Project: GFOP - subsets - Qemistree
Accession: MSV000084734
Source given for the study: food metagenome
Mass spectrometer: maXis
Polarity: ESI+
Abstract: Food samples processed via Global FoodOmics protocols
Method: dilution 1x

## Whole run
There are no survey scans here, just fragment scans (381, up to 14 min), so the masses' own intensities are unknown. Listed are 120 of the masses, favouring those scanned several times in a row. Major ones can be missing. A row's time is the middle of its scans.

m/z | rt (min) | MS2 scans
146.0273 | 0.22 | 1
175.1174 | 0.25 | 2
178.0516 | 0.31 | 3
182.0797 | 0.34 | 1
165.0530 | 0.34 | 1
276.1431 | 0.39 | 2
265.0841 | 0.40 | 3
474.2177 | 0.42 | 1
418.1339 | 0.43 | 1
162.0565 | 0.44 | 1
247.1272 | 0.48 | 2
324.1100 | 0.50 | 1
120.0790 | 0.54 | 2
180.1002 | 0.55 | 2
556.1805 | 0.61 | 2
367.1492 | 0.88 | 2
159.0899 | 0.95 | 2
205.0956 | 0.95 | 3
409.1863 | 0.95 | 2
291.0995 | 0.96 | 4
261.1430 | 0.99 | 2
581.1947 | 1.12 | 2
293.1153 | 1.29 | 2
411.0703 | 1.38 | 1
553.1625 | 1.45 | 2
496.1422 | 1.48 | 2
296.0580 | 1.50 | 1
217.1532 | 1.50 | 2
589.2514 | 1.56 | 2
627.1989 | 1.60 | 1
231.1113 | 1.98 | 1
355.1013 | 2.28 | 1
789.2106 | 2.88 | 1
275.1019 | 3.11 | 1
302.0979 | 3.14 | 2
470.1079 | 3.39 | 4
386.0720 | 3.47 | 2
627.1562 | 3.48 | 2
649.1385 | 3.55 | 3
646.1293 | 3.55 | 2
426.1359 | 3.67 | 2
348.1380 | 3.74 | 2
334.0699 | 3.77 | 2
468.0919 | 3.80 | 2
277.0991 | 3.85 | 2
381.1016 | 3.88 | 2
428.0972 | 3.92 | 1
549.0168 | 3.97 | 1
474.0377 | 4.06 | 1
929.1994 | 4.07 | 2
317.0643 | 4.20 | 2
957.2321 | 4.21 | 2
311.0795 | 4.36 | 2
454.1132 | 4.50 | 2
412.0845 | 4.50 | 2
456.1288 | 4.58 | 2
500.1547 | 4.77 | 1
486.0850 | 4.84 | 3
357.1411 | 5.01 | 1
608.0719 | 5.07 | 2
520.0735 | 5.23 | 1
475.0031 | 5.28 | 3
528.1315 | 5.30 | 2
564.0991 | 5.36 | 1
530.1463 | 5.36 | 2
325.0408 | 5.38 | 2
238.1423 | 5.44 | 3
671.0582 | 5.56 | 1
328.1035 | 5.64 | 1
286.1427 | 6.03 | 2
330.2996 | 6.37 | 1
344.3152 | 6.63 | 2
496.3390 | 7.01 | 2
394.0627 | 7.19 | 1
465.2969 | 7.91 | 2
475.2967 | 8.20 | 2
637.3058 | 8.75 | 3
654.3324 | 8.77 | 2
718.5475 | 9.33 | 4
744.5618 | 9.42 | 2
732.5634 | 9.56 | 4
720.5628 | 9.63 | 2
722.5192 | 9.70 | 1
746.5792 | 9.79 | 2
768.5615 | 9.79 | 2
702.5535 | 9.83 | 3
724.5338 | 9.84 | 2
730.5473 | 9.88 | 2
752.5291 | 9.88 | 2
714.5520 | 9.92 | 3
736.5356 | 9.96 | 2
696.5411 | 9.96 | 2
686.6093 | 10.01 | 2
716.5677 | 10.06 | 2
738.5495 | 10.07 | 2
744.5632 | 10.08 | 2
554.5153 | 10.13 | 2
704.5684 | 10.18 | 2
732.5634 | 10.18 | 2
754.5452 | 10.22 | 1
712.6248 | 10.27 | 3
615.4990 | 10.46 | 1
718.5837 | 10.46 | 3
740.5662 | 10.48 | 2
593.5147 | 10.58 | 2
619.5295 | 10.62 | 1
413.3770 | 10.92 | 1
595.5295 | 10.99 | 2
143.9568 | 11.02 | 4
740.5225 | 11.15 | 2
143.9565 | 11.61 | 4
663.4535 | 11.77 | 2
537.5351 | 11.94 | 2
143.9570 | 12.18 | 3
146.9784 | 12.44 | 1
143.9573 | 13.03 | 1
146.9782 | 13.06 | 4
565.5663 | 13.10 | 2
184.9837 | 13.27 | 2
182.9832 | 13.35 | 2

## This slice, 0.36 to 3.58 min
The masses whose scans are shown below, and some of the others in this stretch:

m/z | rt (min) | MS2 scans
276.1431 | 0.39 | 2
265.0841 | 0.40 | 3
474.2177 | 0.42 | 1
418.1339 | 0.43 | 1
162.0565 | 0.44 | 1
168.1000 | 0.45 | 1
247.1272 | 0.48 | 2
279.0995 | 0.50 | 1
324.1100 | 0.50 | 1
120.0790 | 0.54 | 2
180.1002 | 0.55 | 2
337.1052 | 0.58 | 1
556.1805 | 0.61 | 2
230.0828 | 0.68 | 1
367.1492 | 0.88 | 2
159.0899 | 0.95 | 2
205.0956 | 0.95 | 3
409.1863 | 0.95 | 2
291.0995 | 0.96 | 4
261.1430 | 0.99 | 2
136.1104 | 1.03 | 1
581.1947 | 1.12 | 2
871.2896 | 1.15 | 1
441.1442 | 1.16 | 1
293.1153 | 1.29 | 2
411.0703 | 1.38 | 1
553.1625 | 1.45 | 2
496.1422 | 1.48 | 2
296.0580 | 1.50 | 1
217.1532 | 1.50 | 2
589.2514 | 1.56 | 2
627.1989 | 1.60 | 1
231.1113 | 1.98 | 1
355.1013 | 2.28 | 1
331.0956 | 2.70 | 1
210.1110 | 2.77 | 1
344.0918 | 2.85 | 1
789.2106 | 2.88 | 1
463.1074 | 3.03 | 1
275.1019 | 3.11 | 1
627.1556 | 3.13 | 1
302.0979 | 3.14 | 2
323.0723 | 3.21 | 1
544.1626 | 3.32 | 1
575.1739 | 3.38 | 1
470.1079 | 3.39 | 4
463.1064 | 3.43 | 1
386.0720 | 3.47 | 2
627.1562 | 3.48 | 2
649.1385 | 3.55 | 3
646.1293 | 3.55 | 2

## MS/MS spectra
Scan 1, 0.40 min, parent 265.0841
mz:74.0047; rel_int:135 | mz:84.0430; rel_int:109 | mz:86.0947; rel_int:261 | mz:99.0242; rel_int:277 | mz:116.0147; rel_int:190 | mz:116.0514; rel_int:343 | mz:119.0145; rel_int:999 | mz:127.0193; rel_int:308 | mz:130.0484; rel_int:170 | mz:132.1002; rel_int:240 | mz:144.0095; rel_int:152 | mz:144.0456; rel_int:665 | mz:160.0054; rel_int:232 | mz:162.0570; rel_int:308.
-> Tentatively CC(CSCC(N)C(=O)NCC(=O)O)C(=O)O or a related isomer (C9H16N2O5S, [M+H]+).
Peaks: m/z 74.0047 C2H4NS+ | m/z 84.0430 C4H6NO+ | m/z 86.0947 C5H12N+ | m/z 99.0242 C5H7S+ | m/z 116.0147 C4H6NOS+ | m/z 116.0514 C5H10NS+ | m/z 119.0145 C4H7O2S+ | m/z 127.0193 C6H7OS+ | m/z 130.0484 C5H8NO3+ | m/z 132.1002 C6H14NO2+ | m/z 144.0095 C5H6NO2S+ | m/z 144.0456 C6H10NOS+ | m/z 160.0054 C5H6NO3S+ | m/z 162.0570 C6H12NO2S+

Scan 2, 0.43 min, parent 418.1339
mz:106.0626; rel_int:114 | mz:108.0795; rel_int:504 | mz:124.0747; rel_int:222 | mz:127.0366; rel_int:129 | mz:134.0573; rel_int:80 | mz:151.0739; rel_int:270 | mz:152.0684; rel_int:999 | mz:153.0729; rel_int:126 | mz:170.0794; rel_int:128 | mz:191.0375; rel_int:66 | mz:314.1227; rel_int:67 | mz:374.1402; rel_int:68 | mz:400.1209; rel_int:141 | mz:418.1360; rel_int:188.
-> [M+H]+ of C17H23NO11; probably Cc1ncc(COC2OC(COC(=O)CC(=O)O)C(O)C(O)C2O)c(CO)c1O or a near isomer. Class: Pyridines and derivatives.
Peaks: m/z 106.0626 C7H8N+ | m/z 108.0795 C7H10N+ | m/z 124.0747 C7H10NO+ | m/z 127.0366 C6H7O3+ | m/z 134.0573 C8H8NO+ | m/z 151.0739 C9H11O2+ | m/z 152.0684 C8H10NO2+ | m/z 170.0794 C8H12NO3+ | m/z 314.1227 C14H20NO7+ | m/z 374.1402 C16H24NO9+ (loss of CO2) | m/z 400.1209 C17H22NO10+ (loss of H2O)

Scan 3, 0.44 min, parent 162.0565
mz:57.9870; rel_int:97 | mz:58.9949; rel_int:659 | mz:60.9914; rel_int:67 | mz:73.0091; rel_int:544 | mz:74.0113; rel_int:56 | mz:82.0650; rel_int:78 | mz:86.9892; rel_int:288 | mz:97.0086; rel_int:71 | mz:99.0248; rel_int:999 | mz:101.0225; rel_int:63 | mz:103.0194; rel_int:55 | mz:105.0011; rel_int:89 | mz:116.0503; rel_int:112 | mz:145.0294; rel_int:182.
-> Ion C6H12NO2S+, likely [M+H]+ of C6H11NO2S; structure open.
Possible structures for C6H11NO2S [M+H]+ (probability): CC1(C)NC(C(=O)O)CS1, p=8% | S-1-Propenyl-cysteine, CC=CSCC(N)C(=O)O, p=6% | none of these, p=86%
Peaks: m/z 58.9949 C2H3S+ | m/z 73.0091 C3H5S+ (loss of C3H7NO2) | m/z 82.0650 C5H8N+ (loss of CH4O2S) | m/z 86.9892 C3H3OS+ (loss of C3H9NO) | m/z 97.0086 C5H5S+ | m/z 99.0248 C5H7S+ (loss of CH5NO2) | m/z 103.0194 C4H7OS+ (loss of C2H5NO) | m/z 105.0011 C3H5O2S+ (loss of C3H7N) | m/z 116.0503 C5H10NS+ (loss of CH2O2) | m/z 145.0294 C6H9O2S+ (loss of NH3)

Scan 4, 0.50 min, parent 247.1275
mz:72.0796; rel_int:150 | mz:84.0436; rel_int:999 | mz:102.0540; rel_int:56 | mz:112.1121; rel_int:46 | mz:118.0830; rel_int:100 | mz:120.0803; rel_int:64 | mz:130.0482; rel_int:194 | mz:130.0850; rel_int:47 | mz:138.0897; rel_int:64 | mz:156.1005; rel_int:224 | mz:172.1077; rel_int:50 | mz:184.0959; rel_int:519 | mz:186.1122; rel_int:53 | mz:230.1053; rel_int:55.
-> [M+H]+ of C10H18N2O5; best candidate, uncertain: gamma-glutamylvaline, CC(C)C(NC(=O)CCC(N)C(=O)O)C(=O)O. Class: Carboxylic acids and derivatives.
Possible structures for C10H18N2O5 [M+H]+ (probability): gamma-glutamylvaline, CC(C)C(NC(=O)CCC(N)C(=O)O)C(=O)O, p=55% | 2-amino-5-[[(1S)-1-carboxybutyl]amino]-5-oxopentanoic acid, CCCC(NC(=O)CCC(N)C(=O)O)C(=O)O, p=4% | H-glu-val-oh, CC(C)C(NC(=O)C(N)CCC(=O)O)C(=O)O, p=3% | none of these, p=38%
Peaks: m/z 72.0796 C4H10N+ | m/z 84.0436 C4H6NO+ | m/z 102.0540 C4H8NO2+ | m/z 112.1121 C7H14N+ | m/z 120.0803 C8H10N+ | m/z 130.0482 C5H8NO3+ | m/z 130.0850 C6H12NO2+ | m/z 138.0897 C8H12NO+ | m/z 156.1005 C8H14NO2+ (loss of C2H5NO3) | m/z 184.0959 C9H14NO3+ (loss of CH5NO2) | m/z 186.1122 C9H16NO3+ (loss of CH3NO2)

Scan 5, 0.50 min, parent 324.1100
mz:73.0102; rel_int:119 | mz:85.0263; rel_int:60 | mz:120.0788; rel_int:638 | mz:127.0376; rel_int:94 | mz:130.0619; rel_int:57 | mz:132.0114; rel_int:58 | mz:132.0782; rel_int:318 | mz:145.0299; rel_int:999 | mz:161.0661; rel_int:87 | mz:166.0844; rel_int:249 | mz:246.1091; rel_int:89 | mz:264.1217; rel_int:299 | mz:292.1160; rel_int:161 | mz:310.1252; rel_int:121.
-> Tentative composition C12H22NO7S+.
Possible structures for C12H21NO7S [M+H]+ (probability): C=CCSCC(NCC(=O)C(O)C(O)C(O)CO)C(=O)O, p=41% | C=CCSCC(NCC1(O)OCC(O)C(O)C1O)C(=O)O, p=8% | C=CCSCC(NC1(CO)OC(CO)C(O)C1O)C(=O)O, p=3% | none of these, p=48%
Peaks: m/z 73.0102 C3H5S+ | m/z 85.0263 C4H5O2+ | m/z 120.0788 C8H10N+ | m/z 127.0376 C6H7O3+ | m/z 132.0114 C4H6NO2S+ | m/z 132.0782 C9H10N+ | m/z 145.0299 C6H9O2S+ | m/z 166.0844 C9H12NO2+

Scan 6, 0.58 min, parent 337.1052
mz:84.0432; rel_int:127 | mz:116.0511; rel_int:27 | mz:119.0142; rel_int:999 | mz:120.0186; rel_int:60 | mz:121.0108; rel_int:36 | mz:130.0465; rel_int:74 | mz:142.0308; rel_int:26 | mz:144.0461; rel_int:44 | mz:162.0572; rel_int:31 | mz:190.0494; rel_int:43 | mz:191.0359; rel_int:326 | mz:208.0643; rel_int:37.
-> [M+H]+ of C12H20N2O7S; probably Glutamyl-S-(C4H7O2)-Cysteine, CC(CSCC(NC(=O)CCC(N)C(=O)O)C(=O)O)C(=O)O or a near isomer.
Possible structures for C12H20N2O7S [M+H]+ (probability): Glutamyl-S-(C4H7O2)-Cysteine, CC(CSCC(NC(=O)CCC(N)C(=O)O)C(=O)O)C(=O)O, p=28% | none of these, p=72%
Peaks: m/z 84.0432 C4H6NO+ | m/z 119.0142 C4H7O2S+ | m/z 144.0461 C6H10NOS+ | m/z 191.0359 C7H11O4S+

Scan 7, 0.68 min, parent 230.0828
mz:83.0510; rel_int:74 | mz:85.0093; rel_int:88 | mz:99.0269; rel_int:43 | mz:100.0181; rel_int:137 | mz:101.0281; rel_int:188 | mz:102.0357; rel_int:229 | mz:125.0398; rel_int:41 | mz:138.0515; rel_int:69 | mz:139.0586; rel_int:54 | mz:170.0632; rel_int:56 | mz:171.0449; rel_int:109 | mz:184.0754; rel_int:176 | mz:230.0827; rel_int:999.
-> Losses from the precursor: CH2O2 to 184.0754. Candidate ion formulas, none certain: C10H16NO3S+, score 0.81. The first would be C10H15NO3S as [M+H]+. If C10H16NO3S+: assigned ions: 184.0754 C9H14NOS+, 171.0449 C8H11O2S+, 170.0632 C8H12NOS+, 125.0398 C7H9S+, 102.0357 C4H8NS+, 99.0269 C5H7S+, 85.0093 C4H5S+. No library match.

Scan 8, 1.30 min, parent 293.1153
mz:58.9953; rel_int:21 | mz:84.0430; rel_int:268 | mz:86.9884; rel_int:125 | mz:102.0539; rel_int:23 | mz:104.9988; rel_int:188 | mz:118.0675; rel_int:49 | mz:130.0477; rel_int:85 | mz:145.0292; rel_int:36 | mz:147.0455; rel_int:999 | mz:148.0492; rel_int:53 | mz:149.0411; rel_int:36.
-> [M+H]+ of C11H20N2O5S, probably CCCSCC(NC(=O)CCC(N)C(=O)O)C(=O)O. Class: Carboxylic acids and derivatives.
Possible structures for C11H20N2O5S [M+H]+ (probability): CCCSCC(NC(=O)CCC(N)C(=O)O)C(=O)O, p=74% | none of these, p=26%
Peaks: m/z 84.0430 C4H6NO+ | m/z 86.9884 C3H3OS+ | m/z 104.9988 C3H5O2S+ | m/z 118.0675 C5H12NS+ | m/z 130.0477 C5H8NO3+ (piece *C(=O)CCC(N)C(=O)O) | m/z 147.0455 C6H11O2S+ (piece *C(CSCCC)C(=O)O)

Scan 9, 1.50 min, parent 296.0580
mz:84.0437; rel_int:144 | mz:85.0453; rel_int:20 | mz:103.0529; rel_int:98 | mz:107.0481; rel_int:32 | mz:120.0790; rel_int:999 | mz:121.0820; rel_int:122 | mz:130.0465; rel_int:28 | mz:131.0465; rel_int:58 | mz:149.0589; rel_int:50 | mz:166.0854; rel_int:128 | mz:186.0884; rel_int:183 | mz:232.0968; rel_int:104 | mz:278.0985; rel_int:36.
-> Candidate ion formulas, none certain: C13H14NO5S+, score 0.59. The first would be C13H13NO5S as [M+H]+. If C13H14NO5S+: fragments: 232.0968 C13H14NO3+, 186.0884 C12H12NO+, 166.0854 C9H12NO2+, 149.0589 C9H9O2+, 131.0465 C9H7O+, 120.0790 C8H10N+, 103.0529 C8H7+, 84.0437 C4H6NO+. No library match.

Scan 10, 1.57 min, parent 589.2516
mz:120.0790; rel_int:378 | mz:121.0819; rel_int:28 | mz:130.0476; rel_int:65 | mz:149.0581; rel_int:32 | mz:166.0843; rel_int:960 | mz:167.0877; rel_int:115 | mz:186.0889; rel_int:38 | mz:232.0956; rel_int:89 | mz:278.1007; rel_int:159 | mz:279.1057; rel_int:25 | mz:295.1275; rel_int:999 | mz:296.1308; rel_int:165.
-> Composition C28H37N4O10+; not identified further. Class: Carboxylic acids and derivatives.
Peaks: m/z 120.0790 C8H10N+ | m/z 130.0476 C5H8NO3+ | m/z 166.0843 C9H12NO2+ | m/z 232.0956 C13H14NO3+ | m/z 278.1007 C14H16NO5+

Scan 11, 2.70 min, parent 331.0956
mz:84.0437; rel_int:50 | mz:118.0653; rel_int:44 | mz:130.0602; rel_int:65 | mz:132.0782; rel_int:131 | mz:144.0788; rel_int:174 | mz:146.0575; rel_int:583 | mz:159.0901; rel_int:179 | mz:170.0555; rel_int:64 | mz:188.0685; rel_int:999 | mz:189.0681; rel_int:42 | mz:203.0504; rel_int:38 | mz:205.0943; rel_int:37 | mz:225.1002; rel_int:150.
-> No formula scored well. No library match.

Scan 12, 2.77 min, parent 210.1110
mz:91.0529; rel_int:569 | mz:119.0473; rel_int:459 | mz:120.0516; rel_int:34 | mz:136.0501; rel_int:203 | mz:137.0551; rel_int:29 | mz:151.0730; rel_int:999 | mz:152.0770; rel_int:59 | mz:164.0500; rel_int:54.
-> Losses from the precursor: C3H9NO2 to 119.0473. Candidate ion formulas, none certain: C11H16NO3+, score 0.74. The first would be C11H15NO3 as [M+H]+. If C11H16NO3+: fragment formulas: 151.0730 C9H11O2+, 119.0473 C8H7O+, 91.0529 C7H7+. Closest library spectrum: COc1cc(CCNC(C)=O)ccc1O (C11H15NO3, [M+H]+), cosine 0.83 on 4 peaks; too weak to name it.

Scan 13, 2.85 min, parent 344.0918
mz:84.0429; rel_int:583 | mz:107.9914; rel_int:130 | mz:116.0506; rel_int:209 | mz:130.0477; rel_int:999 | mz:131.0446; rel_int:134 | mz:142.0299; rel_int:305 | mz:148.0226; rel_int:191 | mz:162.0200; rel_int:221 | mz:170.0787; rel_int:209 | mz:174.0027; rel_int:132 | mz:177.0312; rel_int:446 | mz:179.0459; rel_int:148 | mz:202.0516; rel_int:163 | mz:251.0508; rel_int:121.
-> Candidate ion formulas, none certain: C11H23NO7PS+, score 0.08. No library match.

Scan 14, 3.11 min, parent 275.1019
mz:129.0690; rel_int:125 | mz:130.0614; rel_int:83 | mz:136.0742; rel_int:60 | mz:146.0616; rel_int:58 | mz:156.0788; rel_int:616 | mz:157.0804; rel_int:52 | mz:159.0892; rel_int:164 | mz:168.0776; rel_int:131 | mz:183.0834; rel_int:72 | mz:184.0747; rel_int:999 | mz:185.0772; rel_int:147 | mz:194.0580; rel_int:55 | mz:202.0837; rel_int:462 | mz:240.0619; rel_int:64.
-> Candidate ion formulas, none certain: C14H15N2O4+, score 0.68. The first would be C14H14N2O4 as [M+H]+. If C14H15N2O4+: fragment formulas: 240.0619 C14H10NO3+, 202.0837 C12H12NO2+, 194.0580 C13H8NO+, 184.0747 C12H10NO+, 168.0776 C12H10N+, 159.0892 C10H11N2+, 156.0788 C11H10N+, 136.0742 C8H10NO+, 129.0690 C10H9+. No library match.

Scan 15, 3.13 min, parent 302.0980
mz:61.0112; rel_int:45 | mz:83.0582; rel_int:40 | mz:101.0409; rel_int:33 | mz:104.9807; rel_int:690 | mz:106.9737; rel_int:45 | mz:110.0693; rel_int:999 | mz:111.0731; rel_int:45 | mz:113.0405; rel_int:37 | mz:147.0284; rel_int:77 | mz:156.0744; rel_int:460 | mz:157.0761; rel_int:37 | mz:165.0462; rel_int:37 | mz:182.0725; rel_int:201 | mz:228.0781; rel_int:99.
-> Candidate ion formulas, none certain: C12H20N3O2S2+, score 0.15. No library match.

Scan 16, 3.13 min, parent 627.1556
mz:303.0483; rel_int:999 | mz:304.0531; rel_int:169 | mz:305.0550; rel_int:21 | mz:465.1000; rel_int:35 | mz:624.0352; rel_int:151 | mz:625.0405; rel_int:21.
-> Composition C27H31O17+; not identified further. Class: Flavonoids.
Possible structures (probability): Delphinidin 3,5-diglucoside, OCC1OC(Oc2cc3c(OC4OC(CO)C(O)C(O)C4O)cc(O)cc3[o+]c2-c2cc(O)c(O)c(O)c2)C(O)C(O)C1O as [M]+, p=18% | q-Gal-glu, O=c1c(OC2OC(CO)C(O)C(O)C2O)c(-c2ccc(O)c(O)c2)oc2cc(OC3OC(CO)C(O)C(O)C3O)cc(O)c12 as [M+H]+, p=8% | none of these, p=74%
Peaks: m/z 303.0483 C15H11O7+

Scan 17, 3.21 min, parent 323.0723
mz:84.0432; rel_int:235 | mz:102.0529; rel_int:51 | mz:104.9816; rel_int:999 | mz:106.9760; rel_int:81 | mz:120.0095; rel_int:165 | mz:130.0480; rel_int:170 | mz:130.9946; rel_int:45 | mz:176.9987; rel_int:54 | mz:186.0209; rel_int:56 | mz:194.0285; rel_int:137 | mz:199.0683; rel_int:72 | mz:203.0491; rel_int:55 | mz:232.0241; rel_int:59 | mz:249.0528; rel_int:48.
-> [M+H]+ of C11H18N2O5S2, probably gamma-glutamyl-S-allylmercaptocysteine, C=CCSSCC(NC(=O)CCC(N)C(=O)O)C(=O)O. Class: Carboxylic acids and derivatives.
Possible structures for C11H18N2O5S2 [M+H]+ (probability): gamma-glutamyl-S-allylmercaptocysteine, C=CCSSCC(NC(=O)CCC(N)C(=O)O)C(=O)O, p=76% | none of these, p=24%
Peaks: m/z 84.0432 C4H6NO+ | m/z 102.0529 C4H8NO2+ (piece *CCC(N)C(=O)O) | m/z 120.0095 C3H6NO2S+ | m/z 130.0480 C5H8NO3+ (piece *C(=O)CCC(N)C(=O)O) | m/z 176.9987 C9H5O2S+ | m/z 186.0209 C7H8NO3S+ | m/z 194.0285 C6H12NO2S2+ (piece *NC(CSSCC=C)C(=O)O) | m/z 199.0683 C8H11N2O4+ | m/z 232.0241 C8H10NO5S+ (loss of C3H9NS) | m/z 249.0528 C8H13N2O5S+ (piece *SCC(NC(=O)CCC(N)C(=O)O)C(=O)O)

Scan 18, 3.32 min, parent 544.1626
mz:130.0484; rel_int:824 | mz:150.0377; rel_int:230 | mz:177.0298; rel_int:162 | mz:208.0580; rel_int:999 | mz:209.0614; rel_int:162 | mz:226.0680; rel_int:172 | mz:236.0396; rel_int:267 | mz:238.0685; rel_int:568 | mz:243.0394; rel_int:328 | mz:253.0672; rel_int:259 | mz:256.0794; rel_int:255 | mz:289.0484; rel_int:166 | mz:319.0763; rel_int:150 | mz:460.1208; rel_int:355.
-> Candidate ion formulas, none certain: C23H30NO14+, score 0.44; C27H30NO9S+, score 0.24. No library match.

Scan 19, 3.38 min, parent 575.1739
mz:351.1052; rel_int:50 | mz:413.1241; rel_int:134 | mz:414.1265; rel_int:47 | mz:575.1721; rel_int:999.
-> Tentative composition C26H32NaO13+.

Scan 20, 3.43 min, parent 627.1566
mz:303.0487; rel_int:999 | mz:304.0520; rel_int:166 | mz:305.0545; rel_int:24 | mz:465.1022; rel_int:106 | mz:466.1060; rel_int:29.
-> Composition C27H31O17+; not identified further. Class: Flavonoids.
Possible structures (probability): Delphinidin 3,5-diglucoside, OCC1OC(Oc2cc3c(OC4OC(CO)C(O)C(O)C4O)cc(O)cc3[o+]c2-c2cc(O)c(O)c(O)c2)C(O)C(O)C1O as [M]+, p=18% | q-Gal-glu, O=c1c(OC2OC(CO)C(O)C(O)C2O)c(-c2ccc(O)c(O)c2)oc2cc(OC3OC(CO)C(O)C(O)C3O)cc(O)c12 as [M+H]+, p=8% | none of these, p=74%
Peaks: m/z 303.0487 C15H11O7+

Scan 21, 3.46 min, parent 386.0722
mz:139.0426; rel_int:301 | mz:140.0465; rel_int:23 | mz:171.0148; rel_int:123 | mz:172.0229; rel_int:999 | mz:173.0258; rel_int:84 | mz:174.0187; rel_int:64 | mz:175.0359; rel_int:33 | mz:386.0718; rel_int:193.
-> Candidate ion formulas, none certain: C16H20NO6S2+, score 0.12. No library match.

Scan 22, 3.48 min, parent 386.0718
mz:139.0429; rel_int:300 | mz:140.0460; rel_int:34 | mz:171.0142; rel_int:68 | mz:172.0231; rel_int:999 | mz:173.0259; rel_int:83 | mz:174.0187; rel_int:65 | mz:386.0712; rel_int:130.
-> Candidate ion formulas, none certain: C16H20NO6S2+, score 0.15. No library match.

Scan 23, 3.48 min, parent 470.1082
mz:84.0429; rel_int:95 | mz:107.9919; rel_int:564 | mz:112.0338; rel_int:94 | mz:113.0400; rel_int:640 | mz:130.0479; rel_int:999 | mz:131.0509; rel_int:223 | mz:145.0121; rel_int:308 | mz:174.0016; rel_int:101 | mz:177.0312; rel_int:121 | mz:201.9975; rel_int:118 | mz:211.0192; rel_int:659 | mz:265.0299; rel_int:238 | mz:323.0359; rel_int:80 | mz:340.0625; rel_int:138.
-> Candidate ion formulas, none certain: C20H24NO10S+, score 0.29. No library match.

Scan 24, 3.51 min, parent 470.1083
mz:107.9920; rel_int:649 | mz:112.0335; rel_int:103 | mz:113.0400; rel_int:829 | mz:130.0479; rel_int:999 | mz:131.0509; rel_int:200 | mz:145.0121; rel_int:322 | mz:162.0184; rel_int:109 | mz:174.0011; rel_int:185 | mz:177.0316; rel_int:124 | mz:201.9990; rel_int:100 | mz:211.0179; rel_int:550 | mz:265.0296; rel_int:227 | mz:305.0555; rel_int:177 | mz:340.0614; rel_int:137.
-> Candidate ion formulas, none certain: C20H24NO10S+, score 0.38. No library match.

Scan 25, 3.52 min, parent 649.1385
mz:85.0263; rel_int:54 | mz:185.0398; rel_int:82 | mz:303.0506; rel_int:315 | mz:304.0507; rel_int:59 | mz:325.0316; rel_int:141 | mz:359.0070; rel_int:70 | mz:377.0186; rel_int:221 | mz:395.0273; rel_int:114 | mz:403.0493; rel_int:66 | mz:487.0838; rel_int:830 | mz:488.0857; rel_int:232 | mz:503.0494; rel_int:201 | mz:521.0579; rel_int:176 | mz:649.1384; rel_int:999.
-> Tentatively q-Gal-glu, O=c1c(OC2OC(CO)C(O)C(O)C2O)c(-c2ccc(O)c(O)c2)oc2cc(OC3OC(CO)C(O)C(O)C3O)cc(O)c12 or a related isomer (C27H30O17, [M+Na]+). Class: Flavonoids.
Possible structures for C27H30O17 [M+Na]+ (probability): q-Gal-glu, O=c1c(OC2OC(CO)C(O)C(O)C2O)c(-c2ccc(O)c(O)c2)oc2cc(OC3OC(CO)C(O)C(O)C3O)cc(O)c12, p=10% | none of these, p=90%
Peaks: m/z 185.0398 C6H10NaO5+ | m/z 303.0506 C8H15O12+ | m/z 403.0493 C15H15O13+ | m/z 649.1384 C27H30NaO17+ precursor

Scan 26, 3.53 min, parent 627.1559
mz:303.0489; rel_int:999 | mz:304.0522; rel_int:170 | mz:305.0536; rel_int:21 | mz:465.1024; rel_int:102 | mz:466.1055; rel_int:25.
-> Appears at about the same time as scan 25, and together they fit one molecule, C27H30O17, as [M+Na]+ there and [M+H]+ here. The ion is then C27H31O17+.
Possible structures (probability): Delphinidin 3,5-diglucoside, OCC1OC(Oc2cc3c(OC4OC(CO)C(O)C(O)C4O)cc(O)cc3[o+]c2-c2cc(O)c(O)c(O)c2)C(O)C(O)C1O as [M]+, p=18% | q-Gal-glu, O=c1c(OC2OC(CO)C(O)C(O)C2O)c(-c2ccc(O)c(O)c2)oc2cc(OC3OC(CO)C(O)C(O)C3O)cc(O)c12 as [M+H]+, p=8% | none of these, p=74%
Peaks: m/z 303.0489 C15H11O7+

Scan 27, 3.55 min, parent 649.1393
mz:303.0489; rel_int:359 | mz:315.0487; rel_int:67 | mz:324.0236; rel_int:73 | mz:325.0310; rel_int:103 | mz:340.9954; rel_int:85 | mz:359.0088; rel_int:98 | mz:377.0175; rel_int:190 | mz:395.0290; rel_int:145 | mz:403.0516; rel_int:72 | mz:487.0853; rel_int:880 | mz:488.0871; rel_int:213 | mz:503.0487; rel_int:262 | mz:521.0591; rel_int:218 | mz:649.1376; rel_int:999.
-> Composition C27H30NaO17+; not identified further. Class: Flavonoids.
Peaks: m/z 303.0489 C15H11O7+ | m/z 359.0088 C9H11O15+ | m/z 649.1376 C27H30NaO17+ precursor

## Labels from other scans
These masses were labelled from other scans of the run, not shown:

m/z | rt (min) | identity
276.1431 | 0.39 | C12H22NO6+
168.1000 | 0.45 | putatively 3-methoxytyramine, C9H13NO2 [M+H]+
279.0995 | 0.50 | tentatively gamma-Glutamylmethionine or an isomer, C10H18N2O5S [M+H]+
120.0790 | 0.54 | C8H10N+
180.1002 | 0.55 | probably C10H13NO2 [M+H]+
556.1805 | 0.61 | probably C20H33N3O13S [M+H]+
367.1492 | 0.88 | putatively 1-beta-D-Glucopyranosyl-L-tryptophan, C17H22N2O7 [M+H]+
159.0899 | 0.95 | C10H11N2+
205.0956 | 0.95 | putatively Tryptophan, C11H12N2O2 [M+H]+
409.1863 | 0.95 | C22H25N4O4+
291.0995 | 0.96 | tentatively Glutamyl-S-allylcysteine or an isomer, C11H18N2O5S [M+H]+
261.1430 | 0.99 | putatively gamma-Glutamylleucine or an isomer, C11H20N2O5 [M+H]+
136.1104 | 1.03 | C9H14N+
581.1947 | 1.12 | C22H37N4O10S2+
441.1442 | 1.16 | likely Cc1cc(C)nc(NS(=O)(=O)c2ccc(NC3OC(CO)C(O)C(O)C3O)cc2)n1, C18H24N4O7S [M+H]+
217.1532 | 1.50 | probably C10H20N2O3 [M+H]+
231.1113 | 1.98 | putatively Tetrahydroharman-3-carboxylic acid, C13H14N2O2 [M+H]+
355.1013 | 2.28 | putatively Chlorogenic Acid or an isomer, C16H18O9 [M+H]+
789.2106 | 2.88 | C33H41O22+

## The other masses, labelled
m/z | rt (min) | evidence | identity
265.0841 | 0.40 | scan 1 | tentatively CC(CSCC(N)C(=O)NCC(=O)O)C(=O)O or an isomer, C9H16N2O5S [M+H]+
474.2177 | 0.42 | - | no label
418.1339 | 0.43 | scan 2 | likely Cc1ncc(COC2OC(COC(=O)CC(=O)O)C(O)C(O)C2O)c(CO)c1O or an isomer, C17H23NO11 [M+H]+
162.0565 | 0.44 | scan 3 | probably C6H11NO2S [M+H]+
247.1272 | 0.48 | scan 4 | tentatively gamma-glutamylvaline, C10H18N2O5 [M+H]+
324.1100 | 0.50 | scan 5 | tentatively C12H22NO7S+
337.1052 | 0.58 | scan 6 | likely Glutamyl-S-(C4H7O2)-Cysteine or an isomer, C12H20N2O7S [M+H]+
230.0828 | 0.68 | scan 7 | no label
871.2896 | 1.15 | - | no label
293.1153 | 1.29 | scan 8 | likely CCCSCC(NC(=O)CCC(N)C(=O)O)C(=O)O, C11H20N2O5S [M+H]+
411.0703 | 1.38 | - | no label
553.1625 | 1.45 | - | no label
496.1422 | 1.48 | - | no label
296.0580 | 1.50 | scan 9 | no label
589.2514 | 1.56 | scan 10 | C28H37N4O10+
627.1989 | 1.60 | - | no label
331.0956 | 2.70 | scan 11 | no label
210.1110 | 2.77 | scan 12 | no label
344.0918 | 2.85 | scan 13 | no label
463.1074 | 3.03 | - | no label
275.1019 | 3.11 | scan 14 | no label
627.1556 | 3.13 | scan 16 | C27H31O17+
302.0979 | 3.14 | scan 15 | no label
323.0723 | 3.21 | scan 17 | likely gamma-glutamyl-S-allylmercaptocysteine, C11H18N2O5S2 [M+H]+
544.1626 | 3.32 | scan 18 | no label
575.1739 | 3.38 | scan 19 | tentatively C26H32NaO13+
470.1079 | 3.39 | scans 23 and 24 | no label
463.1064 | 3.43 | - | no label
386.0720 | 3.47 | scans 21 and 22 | no label
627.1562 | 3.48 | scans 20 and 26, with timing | probably [M+H]+ of the molecule that gives 649.1385 (tentatively q-Gal-glu or an isomer)
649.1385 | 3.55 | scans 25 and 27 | tentatively q-Gal-glu or an isomer, C27H30O17 [M+Na]+
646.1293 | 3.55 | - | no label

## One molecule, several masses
- At 3.55 min, 2 masses probably come from one molecule, tentatively q-Gal-glu or an isomer (C27H30O17): 649.1385 [M+Na]+ and 627.1562 [M+H]+.